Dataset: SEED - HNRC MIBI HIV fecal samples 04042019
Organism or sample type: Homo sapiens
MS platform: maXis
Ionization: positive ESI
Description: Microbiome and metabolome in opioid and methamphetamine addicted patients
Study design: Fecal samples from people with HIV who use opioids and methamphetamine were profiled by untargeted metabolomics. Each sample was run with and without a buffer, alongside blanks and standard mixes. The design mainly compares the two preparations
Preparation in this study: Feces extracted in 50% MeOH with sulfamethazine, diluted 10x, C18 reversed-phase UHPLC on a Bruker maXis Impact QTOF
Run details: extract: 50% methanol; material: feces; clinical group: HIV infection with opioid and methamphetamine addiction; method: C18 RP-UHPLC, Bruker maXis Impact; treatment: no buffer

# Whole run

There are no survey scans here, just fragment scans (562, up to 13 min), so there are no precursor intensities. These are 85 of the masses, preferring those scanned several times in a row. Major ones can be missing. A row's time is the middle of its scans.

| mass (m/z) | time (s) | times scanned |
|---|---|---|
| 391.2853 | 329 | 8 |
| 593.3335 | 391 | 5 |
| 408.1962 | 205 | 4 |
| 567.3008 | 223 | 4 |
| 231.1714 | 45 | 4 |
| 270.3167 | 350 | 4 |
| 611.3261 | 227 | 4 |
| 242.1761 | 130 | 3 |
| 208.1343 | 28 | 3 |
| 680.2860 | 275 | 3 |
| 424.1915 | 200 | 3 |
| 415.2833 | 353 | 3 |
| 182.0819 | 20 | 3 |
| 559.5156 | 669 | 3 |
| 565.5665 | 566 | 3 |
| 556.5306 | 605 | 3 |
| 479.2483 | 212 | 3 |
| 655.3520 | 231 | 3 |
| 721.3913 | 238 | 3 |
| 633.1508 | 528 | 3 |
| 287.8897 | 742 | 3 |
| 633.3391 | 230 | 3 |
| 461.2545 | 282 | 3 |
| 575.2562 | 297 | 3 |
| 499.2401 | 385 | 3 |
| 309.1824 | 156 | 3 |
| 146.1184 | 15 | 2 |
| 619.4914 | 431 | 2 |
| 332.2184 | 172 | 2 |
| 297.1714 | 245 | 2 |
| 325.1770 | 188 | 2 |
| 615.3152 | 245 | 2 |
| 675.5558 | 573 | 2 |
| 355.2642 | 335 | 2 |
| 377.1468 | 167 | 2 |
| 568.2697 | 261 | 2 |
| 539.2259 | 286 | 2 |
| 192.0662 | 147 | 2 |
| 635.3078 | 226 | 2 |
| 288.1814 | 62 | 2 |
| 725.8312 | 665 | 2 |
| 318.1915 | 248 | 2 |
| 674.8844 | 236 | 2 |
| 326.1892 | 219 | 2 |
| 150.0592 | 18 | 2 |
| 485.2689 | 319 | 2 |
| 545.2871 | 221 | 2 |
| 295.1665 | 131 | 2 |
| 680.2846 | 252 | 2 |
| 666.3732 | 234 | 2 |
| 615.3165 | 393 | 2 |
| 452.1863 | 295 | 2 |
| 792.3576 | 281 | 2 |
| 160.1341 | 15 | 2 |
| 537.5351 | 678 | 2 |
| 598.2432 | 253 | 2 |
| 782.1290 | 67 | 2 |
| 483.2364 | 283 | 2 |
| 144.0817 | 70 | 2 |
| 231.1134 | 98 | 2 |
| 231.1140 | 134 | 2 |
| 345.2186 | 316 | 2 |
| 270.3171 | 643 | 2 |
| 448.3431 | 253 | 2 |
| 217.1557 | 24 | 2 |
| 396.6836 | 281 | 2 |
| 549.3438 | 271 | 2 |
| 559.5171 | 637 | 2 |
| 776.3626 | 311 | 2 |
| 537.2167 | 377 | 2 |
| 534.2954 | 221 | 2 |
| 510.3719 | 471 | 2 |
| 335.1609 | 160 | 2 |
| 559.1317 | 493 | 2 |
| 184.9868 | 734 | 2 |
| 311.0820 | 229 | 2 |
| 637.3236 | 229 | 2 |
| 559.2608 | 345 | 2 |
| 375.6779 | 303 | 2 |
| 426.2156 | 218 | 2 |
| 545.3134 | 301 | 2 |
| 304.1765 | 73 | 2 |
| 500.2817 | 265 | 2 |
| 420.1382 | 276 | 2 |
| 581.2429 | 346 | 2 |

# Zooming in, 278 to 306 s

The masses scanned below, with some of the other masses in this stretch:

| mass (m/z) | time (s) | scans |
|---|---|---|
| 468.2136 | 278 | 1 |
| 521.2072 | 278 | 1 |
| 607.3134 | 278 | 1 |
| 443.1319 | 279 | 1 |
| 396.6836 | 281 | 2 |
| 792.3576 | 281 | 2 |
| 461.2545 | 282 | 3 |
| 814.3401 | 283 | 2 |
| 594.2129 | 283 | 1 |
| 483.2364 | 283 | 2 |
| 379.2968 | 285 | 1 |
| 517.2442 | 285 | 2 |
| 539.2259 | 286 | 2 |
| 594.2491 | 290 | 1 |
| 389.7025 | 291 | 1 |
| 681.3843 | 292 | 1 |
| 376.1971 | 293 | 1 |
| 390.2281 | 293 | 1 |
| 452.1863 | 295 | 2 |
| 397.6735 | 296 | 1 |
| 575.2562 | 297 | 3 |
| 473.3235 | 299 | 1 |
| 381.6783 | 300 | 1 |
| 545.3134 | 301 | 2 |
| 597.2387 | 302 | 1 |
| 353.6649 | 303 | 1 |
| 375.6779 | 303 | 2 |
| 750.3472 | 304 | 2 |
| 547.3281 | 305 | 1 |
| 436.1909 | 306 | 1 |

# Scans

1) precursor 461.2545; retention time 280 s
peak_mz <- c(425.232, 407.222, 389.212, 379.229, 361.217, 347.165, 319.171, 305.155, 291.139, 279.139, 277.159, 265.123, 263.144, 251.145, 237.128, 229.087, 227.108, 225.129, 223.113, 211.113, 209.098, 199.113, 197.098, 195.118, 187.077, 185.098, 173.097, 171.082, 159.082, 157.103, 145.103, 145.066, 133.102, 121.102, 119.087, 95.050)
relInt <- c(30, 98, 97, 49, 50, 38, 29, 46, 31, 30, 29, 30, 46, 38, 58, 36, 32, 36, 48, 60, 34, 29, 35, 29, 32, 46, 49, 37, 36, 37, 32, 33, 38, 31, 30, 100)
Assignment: C26H37O7+; most likely C26H36O7 as [M+H]+. No structure assigned. Confidence 0.91.
Assigned peaks: 95.050 = C6H7O+; 119.087 = C9H11+; 121.102 = C9H13+; 133.102 = C10H13+; 145.066 = C10H9O+; 145.103 = C11H13+; 157.103 = C12H13+; 159.082 = C11H11O+; 171.082 = C12H11O+; 173.097 = C12H13O+; 185.098 = C13H13O+; 187.077 = C12H11O2+; 195.118 = C15H15+; 197.098 = C14H13O+; 199.113 = C14H15O+; 209.098 = C15H13O+; 211.113 = C15H15O+; 223.113 = C16H15O+; 225.129 = C16H17O+; 227.108 = C15H15O2+; 229.087 = C14H13O3+; 237.128 = C17H17O+; 251.145 = C18H19O+; 347.165 = C23H23O3+; 361.217 = C25H29O2+; 379.229 = C25H31O3+; 389.212 = C26H29O3+; 407.222 = C26H31O4+; 425.232 = C26H33O5+
Structure candidates for C26H36O7 [M+H]+, most likely first: Tridesacetoxykhivorin, CC1(C)C(O)CC(O)C2(C)C1CC(O)C1(C)C2CCC2(C)C(c3ccoc3)OC(=O)C3OC321 (0.15); CC1(C)C(O)CC(O)C2(C)C1CC(=O)C1(C)C2CCC2(C)C(c3ccoc3)OC(=O)CC21O (0.05); other (0.80)

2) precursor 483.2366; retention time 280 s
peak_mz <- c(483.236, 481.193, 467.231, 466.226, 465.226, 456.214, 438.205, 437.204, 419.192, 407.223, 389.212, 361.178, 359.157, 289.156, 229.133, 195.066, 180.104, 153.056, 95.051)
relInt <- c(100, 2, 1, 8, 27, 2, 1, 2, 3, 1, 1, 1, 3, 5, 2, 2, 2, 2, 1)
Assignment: Elutes with scan 1, and together they fit one molecule, C26H36O7, as [M+H]+ there and [M+Na]+ here. So this ion is probably C26H36NaO7+.
Assigned peaks: 153.056 = C8H9O3+; 195.066 = C10H11O4+; 289.156 = C19H22NaO+; 361.178 = C22H26NaO3+; 465.226 = C26H34NaO6+; 483.236 = C26H36NaO7+ (precursor)

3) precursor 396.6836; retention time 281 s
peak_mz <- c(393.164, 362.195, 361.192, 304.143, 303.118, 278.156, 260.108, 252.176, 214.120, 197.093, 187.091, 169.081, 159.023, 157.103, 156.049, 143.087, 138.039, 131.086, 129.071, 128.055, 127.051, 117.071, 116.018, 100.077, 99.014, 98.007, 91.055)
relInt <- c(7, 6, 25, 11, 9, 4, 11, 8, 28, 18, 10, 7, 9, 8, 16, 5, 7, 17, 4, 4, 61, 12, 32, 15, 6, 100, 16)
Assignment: Small ions: 157.103 C12H13+, 143.087 C11H11+, 131.086 C10H11+, 117.071 C9H9+, 100.077 C5H10NO+, 91.055 C7H7+. No formula scored well. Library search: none.

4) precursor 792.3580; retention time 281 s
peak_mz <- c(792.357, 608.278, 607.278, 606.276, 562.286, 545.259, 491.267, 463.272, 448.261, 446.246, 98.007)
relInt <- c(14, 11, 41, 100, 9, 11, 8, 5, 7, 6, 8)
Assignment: Tentatively CN(Cc1csc(C(C)(C)O)n1)C(=O)NC(CCN1CCOCC1)C(=O)NC(CCC(Cc1ccccc1)NC(=O)OCc1cncs1)Cc1ccccc1 (C40H53N7O6S2, [M+H]+). Confidence 0.60. Class: Carboxylic acids and derivatives.
Assigned peaks: 98.007 = C4H4NS+; 792.357 = C40H54N7O6S2+ (precursor)
Structure candidates for C40H53N7O6S2 [M+H]+, most likely first: CN(Cc1csc(C(C)(C)O)n1)C(=O)NC(CCN1CCOCC1)C(=O)NC(CCC(Cc1ccccc1)NC(=O)OCc1cncs1)Cc1ccccc1 (0.60); CC(CO)c1nc(CN(C)C(=O)NC(CCN2CCOCC2)C(=O)NC(CCC(Cc2ccccc2)NC(=O)OCc2cncs2)Cc2ccccc2)cs1 (in silico) (0.04); other (0.36)

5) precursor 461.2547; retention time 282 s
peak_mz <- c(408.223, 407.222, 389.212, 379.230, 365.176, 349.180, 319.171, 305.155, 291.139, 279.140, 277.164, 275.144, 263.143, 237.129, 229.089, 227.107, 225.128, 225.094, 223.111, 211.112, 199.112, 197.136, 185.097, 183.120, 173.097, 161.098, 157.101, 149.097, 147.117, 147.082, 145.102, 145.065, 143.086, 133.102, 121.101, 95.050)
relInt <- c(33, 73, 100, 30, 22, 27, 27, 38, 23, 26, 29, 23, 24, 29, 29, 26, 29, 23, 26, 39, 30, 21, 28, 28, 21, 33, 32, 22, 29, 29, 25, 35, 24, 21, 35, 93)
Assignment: C26H37O7+; most likely C26H36O7 as [M+H]+. No structure assigned. Confidence 0.88.
Assigned peaks: 95.050 = C6H7O+; 121.101 = C9H13+; 133.102 = C10H13+; 143.086 = C11H11+; 145.065 = C10H9O+; 145.102 = C11H13+; 147.082 = C10H11O+; 147.117 = C11H15+; 149.097 = C10H13O+; 173.097 = C12H13O+; 185.097 = C13H13O+; 199.112 = C14H15O+; 211.112 = C15H15O+; 225.128 = C16H17O+; 227.107 = C15H15O2+; 229.089 = C14H13O3+; 237.129 = C17H17O+; 349.180 = C23H25O3+; 365.176 = C23H25O4+; 379.230 = C25H31O3+; 389.212 = C26H29O3+; 407.222 = C26H31O4+
Structure candidates for C26H36O7 [M+H]+, most likely first: Tridesacetoxykhivorin, CC1(C)C(O)CC(O)C2(C)C1CC(O)C1(C)C2CCC2(C)C(c3ccoc3)OC(=O)C3OC321 (0.14); CC1(C)C(O)CC(O)C2(C)C1CC(=O)C1(C)C2CCC2(C)C(c3ccoc3)OC(=O)CC21O (0.05); other (0.81)

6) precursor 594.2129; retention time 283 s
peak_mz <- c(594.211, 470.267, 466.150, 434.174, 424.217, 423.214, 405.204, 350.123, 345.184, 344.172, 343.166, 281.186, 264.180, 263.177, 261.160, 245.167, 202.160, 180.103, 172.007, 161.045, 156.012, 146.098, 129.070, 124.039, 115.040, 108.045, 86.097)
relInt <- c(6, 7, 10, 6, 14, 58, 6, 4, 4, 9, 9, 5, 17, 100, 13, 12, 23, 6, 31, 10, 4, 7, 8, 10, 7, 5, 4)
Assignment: Small ions: 146.098 C10H12N+, 129.070 C10H9+, 115.040 C5H7O3+. No formula scored well. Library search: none.

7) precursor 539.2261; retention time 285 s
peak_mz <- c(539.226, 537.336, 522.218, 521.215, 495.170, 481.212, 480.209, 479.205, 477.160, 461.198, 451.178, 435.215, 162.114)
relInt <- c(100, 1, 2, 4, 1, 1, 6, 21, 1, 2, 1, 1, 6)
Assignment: Best ion formula, uncertain: C28H36NaO9+. Confidence 0.73.
Assigned peaks: 435.215 = C25H32NaO5+; 451.178 = C26H27O7+; 479.205 = C26H32NaO7+; 521.215 = C28H34NaO8+; 539.226 = C28H36NaO9+ (precursor)

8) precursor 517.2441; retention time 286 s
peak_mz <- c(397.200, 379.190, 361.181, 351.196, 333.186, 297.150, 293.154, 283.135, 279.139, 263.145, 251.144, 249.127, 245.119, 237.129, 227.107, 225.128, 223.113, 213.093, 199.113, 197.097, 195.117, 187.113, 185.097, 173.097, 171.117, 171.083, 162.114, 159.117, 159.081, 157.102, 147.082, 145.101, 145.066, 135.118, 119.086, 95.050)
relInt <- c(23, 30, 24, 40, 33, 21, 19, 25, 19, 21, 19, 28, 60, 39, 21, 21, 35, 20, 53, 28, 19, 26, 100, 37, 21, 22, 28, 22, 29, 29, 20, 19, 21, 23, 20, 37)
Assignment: C28H37O9+; most likely C28H36O9 as [M+H]+. No structure assigned. Confidence 0.94.
Assigned peaks: 95.050 = C6H7O+; 119.086 = C9H11+; 135.118 = C10H15+; 145.066 = C10H9O+; 145.101 = C11H13+; 147.082 = C10H11O+; 157.102 = C12H13+; 159.081 = C11H11O+; 159.117 = C12H15+; 171.117 = C13H15+; 173.097 = C12H13O+; 185.097 = C13H13O+; 187.113 = C13H15O+; 195.117 = C15H15+; 197.097 = C14H13O+; 199.113 = C14H15O+; 213.093 = C14H13O2+; 223.113 = C16H15O+; 225.128 = C16H17O+; 227.107 = C15H15O2+; 237.129 = C17H17O+; 245.119 = C15H17O3+; 249.127 = C18H17O+; 251.144 = C18H19O+; 263.145 = C19H19O+; 279.139 = C19H19O2+; 283.135 = C18H19O3+; 293.154 = C20H21O2+; 297.150 = C19H21O3+; 333.186 = C23H25O2+; 351.196 = C23H27O3+; 379.190 = C24H27O4+

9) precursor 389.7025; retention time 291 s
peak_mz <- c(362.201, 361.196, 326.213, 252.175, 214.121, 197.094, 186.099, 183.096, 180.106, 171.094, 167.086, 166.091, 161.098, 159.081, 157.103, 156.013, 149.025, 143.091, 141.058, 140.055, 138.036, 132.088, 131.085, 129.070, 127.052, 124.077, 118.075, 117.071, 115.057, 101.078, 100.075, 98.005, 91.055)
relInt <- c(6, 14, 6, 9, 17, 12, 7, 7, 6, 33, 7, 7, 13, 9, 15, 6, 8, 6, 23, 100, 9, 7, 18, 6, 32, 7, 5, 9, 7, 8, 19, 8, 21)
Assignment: Small ions: 157.103 C12H13+, 131.085 C10H11+, 129.070 C10H9+, 124.077 C7H10NO+, 117.071 C9H9+, 91.055 C7H7+. No formula scored well. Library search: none.

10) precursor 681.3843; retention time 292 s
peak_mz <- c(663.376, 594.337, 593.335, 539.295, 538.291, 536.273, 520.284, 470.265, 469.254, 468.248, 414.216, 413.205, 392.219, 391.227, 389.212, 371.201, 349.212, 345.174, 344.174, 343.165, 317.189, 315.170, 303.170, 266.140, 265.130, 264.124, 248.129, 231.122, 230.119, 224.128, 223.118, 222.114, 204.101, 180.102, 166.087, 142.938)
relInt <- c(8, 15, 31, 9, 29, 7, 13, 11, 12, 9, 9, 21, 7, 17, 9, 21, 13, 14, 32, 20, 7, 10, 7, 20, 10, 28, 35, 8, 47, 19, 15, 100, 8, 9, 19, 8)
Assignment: Formula candidates: C31H57N2O14+, score 0.13. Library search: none.

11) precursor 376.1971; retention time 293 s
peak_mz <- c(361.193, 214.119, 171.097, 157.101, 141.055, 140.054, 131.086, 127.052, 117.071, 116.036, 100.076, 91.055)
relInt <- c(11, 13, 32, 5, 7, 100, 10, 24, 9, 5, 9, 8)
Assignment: Small ions: 131.086 C10H11+, 117.071 C9H9+, 91.055 C7H7+. No formula scored well. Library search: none.

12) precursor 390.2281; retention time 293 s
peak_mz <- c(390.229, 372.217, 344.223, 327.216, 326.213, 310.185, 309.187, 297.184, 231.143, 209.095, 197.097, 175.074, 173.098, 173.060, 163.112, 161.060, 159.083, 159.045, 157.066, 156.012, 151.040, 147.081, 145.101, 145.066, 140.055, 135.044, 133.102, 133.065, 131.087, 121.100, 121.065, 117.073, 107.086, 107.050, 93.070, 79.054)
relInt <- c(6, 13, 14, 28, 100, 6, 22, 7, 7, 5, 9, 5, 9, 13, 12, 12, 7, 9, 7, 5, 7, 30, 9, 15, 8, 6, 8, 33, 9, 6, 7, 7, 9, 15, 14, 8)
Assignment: The ion is C22H32NO5+. Confidence 1.00.
Assigned peaks: 79.054 = C6H7+; 93.070 = C7H9+; 107.050 = C7H7O+; 107.086 = C8H11+; 121.065 = C8H9O+; 131.087 = C10H11+; 133.065 = C9H9O+; 133.102 = C10H13+; 135.044 = C8H7O2+; 145.066 = C10H9O+; 145.101 = C11H13+; 147.081 = C10H11O+; 151.040 = C8H7O3+; 157.066 = C11H9O+; 159.045 = C10H7O2+; 161.060 = C10H9O2+; 163.112 = C11H15O+; 173.060 = C11H9O2+; 197.097 = C14H13O+; 309.187 = C21H25O2+; 326.213 = C21H28NO2+; 344.223 = C21H30NO3+; 372.217 = C22H30NO4+; 390.229 = C22H32NO5+ (precursor)

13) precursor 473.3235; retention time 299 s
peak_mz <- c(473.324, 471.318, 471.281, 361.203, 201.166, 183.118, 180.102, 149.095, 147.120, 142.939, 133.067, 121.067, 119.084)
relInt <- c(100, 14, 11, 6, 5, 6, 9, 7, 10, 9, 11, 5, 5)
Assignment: Best ion formula, uncertain: C27H46NaO5+. This ion alone may not settle the call.

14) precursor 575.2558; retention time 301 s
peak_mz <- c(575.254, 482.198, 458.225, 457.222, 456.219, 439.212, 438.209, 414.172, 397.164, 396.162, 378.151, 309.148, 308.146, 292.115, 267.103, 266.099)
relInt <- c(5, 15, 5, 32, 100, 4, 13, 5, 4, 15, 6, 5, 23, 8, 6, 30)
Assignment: C33H36FN2O6+; most likely C33H35FN2O6 as [M+H]+. No structure assigned. Confidence 1.00.

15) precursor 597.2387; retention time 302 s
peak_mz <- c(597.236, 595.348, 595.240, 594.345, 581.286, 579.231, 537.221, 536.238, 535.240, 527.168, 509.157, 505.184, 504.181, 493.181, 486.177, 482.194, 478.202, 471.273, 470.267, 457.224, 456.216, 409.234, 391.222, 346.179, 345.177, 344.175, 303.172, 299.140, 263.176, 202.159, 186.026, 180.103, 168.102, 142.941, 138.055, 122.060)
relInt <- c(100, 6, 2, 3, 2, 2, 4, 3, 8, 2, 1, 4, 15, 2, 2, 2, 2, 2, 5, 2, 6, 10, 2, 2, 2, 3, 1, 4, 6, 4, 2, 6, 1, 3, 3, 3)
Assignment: Comes out with scan 14, and together they fit one molecule, C33H35FN2O6, as [M+H]+ there and [M+Na]+ here. That would make the ion C33H35FN2NaO6+.
Assigned peaks: 122.060 = C7H8NO+; 138.055 = C7H8NO2+; 470.267 = C32H35FO2+•; 535.240 = C32H33FN2NaO3+; 579.231 = C33H33FN2NaO5+; 597.236 = C33H35FN2NaO6+ (precursor)

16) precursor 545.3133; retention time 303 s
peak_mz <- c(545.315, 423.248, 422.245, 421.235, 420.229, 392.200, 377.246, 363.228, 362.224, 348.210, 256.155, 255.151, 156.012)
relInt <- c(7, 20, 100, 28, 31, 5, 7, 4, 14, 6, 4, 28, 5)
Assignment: Best ion formula, uncertain: C32H41N4O4+. A better scan would help confirm this. Confidence 0.77.
Assigned peaks: 255.151 = C16H19N2O+; 348.210 = C22H26N3O+; 362.224 = C23H28N3O+; 377.246 = C21H33N2O4+; 392.200 = C23H26N3O3+; 420.229 = C25H30N3O3+; 422.245 = C25H32N3O3+; 545.315 = C32H41N4O4+ (precursor)

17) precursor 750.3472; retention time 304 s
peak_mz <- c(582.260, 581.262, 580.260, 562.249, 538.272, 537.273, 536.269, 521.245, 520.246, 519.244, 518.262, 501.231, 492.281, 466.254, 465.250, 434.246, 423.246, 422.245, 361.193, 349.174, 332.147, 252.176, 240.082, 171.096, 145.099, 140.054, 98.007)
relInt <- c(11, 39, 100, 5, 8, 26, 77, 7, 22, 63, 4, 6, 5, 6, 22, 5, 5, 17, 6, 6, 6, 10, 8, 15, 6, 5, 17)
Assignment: The ion is C38H52N7O5S2+. Confidence 0.98.
Assigned peaks: 98.007 = C4H4NS+; 140.054 = C7H10NS+; 145.099 = C6H13N2O2+; 171.096 = C8H15N2S+

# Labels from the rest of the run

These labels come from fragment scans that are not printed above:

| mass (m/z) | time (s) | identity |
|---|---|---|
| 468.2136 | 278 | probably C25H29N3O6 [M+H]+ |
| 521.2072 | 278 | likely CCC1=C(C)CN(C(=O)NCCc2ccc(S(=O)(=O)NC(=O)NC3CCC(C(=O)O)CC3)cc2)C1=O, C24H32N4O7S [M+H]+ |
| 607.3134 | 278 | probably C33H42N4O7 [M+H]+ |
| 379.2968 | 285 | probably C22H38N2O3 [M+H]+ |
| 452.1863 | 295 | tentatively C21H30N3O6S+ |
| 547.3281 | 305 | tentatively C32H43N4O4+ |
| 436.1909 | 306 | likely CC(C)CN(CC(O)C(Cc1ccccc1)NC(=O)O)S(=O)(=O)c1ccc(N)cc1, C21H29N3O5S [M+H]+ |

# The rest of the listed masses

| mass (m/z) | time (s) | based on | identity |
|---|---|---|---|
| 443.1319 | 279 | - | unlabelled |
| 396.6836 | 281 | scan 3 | unlabelled |
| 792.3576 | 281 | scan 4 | tentatively CN(Cc1csc(C(C)(C)O)n1)C(=O)NC(CCN1CCOCC1)C(=O)NC(CCC(Cc1ccccc1)NC(=O)OCc1cncs1)Cc1ccccc1, C40H53N7O6S2 [M+H]+ |
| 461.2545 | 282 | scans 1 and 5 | probably C26H36O7 [M+H]+ |
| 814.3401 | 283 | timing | probably [M+Na]+ of the molecule that gives 792.3576 (C40H53N7O6S2) |
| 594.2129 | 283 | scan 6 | unlabelled |
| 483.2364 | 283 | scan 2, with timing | probably [M+Na]+ of the molecule that gives 461.2545 (C26H36O7) |
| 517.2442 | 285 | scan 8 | probably C28H36O9 [M+H]+ |
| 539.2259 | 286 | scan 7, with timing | probably [M+Na]+ of the molecule that gives 517.2442 (C28H36O9) |
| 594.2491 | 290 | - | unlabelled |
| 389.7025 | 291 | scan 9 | unlabelled |
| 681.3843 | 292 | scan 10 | unlabelled |
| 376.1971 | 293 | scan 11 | unlabelled |
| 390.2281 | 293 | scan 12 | C22H32NO5+ |
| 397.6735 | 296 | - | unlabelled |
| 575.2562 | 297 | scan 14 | probably C33H35FN2O6 [M+H]+ |
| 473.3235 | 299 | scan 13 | tentatively C27H46NaO5+ |
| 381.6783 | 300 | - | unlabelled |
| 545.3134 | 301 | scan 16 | tentatively C32H41N4O4+ |
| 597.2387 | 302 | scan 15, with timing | probably [M+Na]+ of the molecule that gives 575.2562 (C33H35FN2O6) |
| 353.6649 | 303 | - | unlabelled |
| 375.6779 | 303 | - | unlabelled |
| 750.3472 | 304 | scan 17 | C38H52N7O5S2+ |

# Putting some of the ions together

- At 281 s, 2 masses probably come from one molecule, tentatively CN(Cc1csc(C(C)(C)O)n1)C(=O)NC(CCN1CCOCC1)C(=O)NC(CCC(Cc1ccccc1)NC(=O)OCc1cncs1)Cc1ccccc1 (C40H53N7O6S2): 792.3576 [M+H]+ and 814.3401 [M+Na]+.
- At 282 s, 2 masses probably come from one molecule, C26H36O7: 461.2545 [M+H]+ and 483.2364 [M+Na]+.
- At 285 s, 2 masses probably come from one molecule, C28H36O9: 517.2442 [M+H]+ and 539.2259 [M+Na]+.
- At 297 s, 2 masses probably come from one molecule, C33H35FN2O6: 575.2562 [M+H]+ and 597.2387 [M+Na]+.